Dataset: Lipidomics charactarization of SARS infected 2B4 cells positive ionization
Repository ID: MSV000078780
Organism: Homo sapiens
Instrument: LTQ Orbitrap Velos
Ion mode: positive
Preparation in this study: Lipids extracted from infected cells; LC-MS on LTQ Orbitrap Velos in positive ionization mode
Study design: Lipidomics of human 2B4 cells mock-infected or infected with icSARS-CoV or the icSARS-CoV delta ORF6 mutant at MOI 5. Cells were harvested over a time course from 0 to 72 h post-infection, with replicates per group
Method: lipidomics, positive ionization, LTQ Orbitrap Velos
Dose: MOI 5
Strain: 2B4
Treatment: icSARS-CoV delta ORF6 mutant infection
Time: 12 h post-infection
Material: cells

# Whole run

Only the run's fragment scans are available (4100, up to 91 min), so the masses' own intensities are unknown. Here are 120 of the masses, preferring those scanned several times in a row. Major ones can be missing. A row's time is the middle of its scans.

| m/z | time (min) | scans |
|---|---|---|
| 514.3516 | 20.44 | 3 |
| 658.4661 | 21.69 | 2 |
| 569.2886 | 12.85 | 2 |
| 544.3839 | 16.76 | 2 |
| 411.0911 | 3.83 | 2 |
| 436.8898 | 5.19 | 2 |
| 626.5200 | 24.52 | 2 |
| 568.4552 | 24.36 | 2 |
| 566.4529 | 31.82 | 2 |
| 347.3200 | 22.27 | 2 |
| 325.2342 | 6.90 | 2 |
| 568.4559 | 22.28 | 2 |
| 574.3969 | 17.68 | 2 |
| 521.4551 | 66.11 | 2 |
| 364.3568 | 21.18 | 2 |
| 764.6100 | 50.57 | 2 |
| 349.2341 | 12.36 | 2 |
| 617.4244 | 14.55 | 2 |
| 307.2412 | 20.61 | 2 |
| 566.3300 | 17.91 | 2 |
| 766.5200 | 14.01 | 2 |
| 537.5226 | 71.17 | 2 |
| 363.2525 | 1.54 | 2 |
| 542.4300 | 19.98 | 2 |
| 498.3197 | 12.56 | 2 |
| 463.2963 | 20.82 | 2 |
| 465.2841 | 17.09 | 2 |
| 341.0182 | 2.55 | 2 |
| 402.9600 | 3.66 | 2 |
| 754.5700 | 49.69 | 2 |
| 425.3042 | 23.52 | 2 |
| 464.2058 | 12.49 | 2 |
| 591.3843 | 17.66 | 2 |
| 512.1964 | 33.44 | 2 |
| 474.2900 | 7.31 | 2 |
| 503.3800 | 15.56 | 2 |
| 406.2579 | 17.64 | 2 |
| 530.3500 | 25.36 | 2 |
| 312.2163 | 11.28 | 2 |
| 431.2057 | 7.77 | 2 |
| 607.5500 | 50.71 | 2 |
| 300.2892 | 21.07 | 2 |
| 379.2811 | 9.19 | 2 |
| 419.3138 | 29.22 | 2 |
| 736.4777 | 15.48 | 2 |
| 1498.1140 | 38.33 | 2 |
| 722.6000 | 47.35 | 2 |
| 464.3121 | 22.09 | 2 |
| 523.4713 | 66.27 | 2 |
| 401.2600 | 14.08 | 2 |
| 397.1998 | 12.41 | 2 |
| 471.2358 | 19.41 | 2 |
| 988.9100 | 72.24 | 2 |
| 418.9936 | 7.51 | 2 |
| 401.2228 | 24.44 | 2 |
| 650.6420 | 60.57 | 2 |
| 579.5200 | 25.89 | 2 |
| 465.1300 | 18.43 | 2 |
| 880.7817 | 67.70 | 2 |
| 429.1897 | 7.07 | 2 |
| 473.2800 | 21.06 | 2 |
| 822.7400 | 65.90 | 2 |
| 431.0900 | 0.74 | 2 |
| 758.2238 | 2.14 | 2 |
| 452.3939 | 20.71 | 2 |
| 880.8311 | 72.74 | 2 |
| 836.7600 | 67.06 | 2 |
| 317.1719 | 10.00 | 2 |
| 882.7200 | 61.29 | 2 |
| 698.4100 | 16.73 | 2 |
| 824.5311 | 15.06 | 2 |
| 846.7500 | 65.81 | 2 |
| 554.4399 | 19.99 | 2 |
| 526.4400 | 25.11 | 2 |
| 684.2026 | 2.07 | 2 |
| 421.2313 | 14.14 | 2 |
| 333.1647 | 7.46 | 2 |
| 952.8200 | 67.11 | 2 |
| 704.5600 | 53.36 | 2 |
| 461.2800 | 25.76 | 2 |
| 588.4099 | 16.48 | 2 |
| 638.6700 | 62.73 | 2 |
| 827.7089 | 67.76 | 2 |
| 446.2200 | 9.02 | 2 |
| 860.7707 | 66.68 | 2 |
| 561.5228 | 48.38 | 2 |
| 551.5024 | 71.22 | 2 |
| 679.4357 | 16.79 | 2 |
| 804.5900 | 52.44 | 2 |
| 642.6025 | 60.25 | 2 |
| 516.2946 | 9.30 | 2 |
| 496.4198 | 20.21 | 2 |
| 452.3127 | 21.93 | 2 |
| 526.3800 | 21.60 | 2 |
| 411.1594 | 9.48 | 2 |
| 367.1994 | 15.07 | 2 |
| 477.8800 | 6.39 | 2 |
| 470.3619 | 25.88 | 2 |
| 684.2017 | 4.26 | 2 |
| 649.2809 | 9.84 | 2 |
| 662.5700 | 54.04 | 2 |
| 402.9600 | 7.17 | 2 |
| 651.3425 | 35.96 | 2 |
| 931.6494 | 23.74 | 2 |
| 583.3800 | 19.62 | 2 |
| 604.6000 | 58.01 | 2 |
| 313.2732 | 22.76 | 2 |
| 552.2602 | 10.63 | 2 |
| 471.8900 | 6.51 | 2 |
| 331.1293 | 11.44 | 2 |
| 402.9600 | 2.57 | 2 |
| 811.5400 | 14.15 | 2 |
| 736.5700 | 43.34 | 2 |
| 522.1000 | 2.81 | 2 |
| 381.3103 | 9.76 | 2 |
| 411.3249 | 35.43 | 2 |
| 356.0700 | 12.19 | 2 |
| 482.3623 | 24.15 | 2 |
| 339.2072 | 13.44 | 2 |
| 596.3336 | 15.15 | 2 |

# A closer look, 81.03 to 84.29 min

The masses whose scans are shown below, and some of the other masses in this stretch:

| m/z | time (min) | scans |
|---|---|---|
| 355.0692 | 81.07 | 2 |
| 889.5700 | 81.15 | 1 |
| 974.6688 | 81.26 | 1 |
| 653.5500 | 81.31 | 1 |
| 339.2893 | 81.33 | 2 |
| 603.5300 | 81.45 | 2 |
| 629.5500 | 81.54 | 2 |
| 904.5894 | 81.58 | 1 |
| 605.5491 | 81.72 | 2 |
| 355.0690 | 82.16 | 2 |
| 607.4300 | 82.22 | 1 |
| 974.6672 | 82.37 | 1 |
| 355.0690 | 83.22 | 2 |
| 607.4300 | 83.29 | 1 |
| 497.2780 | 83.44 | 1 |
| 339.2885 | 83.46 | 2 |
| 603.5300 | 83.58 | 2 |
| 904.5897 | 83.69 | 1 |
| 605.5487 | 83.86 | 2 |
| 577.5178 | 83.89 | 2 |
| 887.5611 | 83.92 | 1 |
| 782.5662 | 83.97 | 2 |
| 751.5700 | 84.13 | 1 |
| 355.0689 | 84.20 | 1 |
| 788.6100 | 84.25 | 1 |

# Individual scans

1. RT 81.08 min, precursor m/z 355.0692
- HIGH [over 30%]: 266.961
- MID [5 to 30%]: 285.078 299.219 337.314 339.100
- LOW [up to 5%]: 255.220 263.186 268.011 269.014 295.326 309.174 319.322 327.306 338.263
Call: Reads as siloxane background ion. This scan alone may not settle the call.

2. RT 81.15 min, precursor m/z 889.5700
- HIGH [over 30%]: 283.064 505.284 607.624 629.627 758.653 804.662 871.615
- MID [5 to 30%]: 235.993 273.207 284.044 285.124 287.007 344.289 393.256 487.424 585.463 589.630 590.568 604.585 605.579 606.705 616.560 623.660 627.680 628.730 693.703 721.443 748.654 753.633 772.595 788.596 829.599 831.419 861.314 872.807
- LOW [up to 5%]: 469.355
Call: Best ion formula, uncertain: C47H84O13P+. What was isolated is the M+2 isotope of that ion.

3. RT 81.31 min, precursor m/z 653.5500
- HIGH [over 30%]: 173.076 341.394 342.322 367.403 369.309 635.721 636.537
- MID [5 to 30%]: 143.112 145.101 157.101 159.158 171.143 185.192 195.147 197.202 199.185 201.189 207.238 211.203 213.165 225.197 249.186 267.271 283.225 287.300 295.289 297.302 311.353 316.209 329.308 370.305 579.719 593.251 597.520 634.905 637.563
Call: By mass alone: 157.101 C12H13+, 145.101 C11H13+. No confident formula. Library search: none.

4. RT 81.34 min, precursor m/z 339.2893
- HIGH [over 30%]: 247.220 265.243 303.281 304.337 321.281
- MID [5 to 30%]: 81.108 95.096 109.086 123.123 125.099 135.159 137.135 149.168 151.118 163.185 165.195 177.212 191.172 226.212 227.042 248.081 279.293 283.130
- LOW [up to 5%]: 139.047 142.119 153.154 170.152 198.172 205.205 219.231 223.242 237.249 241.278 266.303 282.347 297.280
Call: Composition C21H39O3+; not identified further. This scan alone may not settle the call. Some main peaks are unassigned, so the spectrum may be mixed.

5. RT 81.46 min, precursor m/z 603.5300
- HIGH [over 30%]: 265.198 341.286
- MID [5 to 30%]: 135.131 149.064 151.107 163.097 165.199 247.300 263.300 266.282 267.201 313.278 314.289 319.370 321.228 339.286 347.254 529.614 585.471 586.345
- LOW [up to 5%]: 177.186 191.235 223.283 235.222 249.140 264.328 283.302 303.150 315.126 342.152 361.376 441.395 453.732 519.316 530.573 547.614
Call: Composition C39H71O4+; not identified further. This scan alone may not settle the call. Some main peaks are unassigned, so the spectrum may be mixed.

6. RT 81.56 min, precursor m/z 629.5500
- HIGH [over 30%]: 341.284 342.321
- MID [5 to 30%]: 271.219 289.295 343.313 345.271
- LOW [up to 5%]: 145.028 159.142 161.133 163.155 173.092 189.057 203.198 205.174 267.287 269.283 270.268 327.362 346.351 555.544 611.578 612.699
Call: Best ion formula, uncertain: C41H73O4+.

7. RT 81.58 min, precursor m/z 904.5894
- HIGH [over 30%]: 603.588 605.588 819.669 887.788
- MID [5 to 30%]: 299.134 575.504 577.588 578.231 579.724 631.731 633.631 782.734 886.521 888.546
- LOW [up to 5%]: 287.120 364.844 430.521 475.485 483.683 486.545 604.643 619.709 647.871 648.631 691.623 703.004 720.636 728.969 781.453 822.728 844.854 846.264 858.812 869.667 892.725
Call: Tentatively the lipid PI 38:4 (C47H83O13P, [M+NH4]+).
Peaks:
633.631: C46H81+
605.588: C40H77O3+
603.588: C44H75+
575.504: C37H67O4+
299.134: C11H23O9+

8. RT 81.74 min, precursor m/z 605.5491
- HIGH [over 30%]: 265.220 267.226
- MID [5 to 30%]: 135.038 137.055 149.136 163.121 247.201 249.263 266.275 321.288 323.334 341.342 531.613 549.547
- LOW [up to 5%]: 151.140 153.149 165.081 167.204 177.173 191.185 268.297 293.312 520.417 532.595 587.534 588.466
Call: Best ion formula, uncertain: C39H73O4+. Some main peaks are unassigned, so the spectrum may be mixed.

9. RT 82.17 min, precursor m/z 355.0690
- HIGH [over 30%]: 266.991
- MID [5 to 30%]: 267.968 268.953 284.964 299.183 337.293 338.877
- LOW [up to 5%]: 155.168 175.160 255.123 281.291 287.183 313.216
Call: Reads as siloxane background ion. This scan alone may not settle the call.

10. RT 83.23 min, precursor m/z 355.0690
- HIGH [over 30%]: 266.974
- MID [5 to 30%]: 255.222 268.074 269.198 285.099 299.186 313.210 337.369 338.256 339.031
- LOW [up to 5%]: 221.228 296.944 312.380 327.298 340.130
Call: Reads as siloxane background ion. This scan alone may not settle the call.

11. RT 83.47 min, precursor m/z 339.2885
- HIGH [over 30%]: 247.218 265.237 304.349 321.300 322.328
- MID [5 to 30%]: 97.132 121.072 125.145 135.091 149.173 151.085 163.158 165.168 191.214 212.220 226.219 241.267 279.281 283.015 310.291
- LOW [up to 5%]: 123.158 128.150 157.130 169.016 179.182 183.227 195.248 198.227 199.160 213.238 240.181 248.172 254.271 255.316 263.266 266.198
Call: Best ion formula, uncertain: C21H39O3+. This scan alone may not settle the call. Some main peaks are unassigned, so the spectrum may be mixed.

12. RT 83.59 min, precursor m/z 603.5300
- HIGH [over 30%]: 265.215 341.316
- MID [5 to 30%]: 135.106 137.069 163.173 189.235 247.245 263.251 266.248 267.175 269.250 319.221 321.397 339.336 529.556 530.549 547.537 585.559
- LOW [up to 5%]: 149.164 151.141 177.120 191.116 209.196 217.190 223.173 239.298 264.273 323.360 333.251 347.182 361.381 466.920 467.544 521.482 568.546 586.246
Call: Composition C39H71O4+; not identified further. This scan alone may not settle the call.

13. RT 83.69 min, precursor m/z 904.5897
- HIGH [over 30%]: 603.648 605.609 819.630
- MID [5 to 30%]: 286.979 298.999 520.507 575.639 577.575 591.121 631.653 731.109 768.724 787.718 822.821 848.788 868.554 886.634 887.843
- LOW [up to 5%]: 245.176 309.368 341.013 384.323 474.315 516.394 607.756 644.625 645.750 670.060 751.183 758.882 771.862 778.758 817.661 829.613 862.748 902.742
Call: Best ion formula, uncertain: C47H87NO13P+.

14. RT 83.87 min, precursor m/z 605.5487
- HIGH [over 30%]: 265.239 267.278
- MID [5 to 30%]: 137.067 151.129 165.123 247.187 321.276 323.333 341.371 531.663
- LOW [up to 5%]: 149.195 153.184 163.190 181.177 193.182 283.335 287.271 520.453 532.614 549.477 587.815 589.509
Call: Composition C39H73O4+; not identified further. This scan alone may not settle the call.

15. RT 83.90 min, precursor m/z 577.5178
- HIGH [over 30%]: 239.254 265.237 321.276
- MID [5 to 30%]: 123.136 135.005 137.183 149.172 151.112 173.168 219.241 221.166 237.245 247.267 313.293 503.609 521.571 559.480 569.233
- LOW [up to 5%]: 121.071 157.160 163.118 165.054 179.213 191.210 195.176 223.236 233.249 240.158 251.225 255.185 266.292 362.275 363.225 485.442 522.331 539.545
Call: Composition C37H69O4+; not identified further. This scan alone may not settle the call.

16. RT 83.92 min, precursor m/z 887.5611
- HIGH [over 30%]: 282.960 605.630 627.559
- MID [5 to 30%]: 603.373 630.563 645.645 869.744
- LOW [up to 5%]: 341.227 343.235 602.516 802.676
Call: Best ion formula, uncertain: C47H84O13P+. This scan alone may not settle the call. Some main peaks are unassigned, so the spectrum may be mixed.

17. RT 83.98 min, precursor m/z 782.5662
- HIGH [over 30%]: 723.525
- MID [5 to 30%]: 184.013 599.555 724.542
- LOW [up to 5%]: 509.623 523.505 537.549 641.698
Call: Composition C42H82NNaO8P+; not identified further. This scan alone may not settle the call.

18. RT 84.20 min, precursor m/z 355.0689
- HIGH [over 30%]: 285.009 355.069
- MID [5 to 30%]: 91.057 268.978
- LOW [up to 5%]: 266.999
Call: Reads as siloxane background ion.

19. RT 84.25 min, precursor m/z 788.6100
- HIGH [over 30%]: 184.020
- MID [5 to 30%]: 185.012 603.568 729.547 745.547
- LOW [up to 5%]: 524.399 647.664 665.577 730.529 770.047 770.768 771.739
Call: Best ion formula, uncertain: C44H87NO8P+. This scan alone may not settle the call.

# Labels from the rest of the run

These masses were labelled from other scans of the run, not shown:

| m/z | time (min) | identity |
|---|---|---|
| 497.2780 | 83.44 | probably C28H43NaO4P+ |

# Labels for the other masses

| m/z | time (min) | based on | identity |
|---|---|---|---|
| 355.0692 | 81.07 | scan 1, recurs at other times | probably a siloxane background ion (perhaps background, or a peak's tail) |
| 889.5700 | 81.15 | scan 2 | perhaps an isotope peak of C47H84O13P+ |
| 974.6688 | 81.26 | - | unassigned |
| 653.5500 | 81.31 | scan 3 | unassigned |
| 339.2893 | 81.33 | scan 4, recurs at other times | probably C21H39O3+ (the spectrum may be mixed) (perhaps background, or a peak's tail) |
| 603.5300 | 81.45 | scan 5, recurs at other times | probably C39H71O4+ (the spectrum may be mixed) (perhaps background, or a peak's tail) |
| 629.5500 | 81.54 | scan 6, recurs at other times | tentatively C41H73O4+ (perhaps background, or a peak's tail) |
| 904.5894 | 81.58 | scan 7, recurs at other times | tentatively PI 38:4, C47H83O13P [M+NH4]+ (perhaps background, or a peak's tail) |
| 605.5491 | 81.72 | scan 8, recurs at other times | tentatively C39H73O4+ (the spectrum may be mixed) (perhaps background, or a peak's tail) |
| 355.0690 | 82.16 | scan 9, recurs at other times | probably a siloxane background ion (perhaps background, or a peak's tail) |
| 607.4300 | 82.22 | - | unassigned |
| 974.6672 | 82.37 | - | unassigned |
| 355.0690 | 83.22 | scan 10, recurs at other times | probably a siloxane background ion (perhaps background, or a peak's tail) |
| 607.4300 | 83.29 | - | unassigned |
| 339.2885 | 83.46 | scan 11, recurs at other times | tentatively C21H39O3+ (the spectrum may be mixed) (perhaps background, or a peak's tail) |
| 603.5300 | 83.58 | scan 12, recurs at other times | probably C39H71O4+ (perhaps background, or a peak's tail) |
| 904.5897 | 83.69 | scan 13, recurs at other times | tentatively C47H87NO13P+ (perhaps background, or a peak's tail) |
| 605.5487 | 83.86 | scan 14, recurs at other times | probably C39H73O4+ (perhaps background, or a peak's tail) |
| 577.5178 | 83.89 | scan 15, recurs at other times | probably C37H69O4+ (perhaps background, or a peak's tail) |
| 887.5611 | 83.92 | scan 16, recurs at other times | tentatively C47H84O13P+ (the spectrum may be mixed) (perhaps background, or a peak's tail) |
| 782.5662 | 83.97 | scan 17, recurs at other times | probably C42H82NNaO8P+ (perhaps background, or a peak's tail) |
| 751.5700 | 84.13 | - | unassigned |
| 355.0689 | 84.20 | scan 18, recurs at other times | probably a siloxane background ion (perhaps background, or a peak's tail) |
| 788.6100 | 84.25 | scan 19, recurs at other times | tentatively C44H87NO8P+ (perhaps background, or a peak's tail) |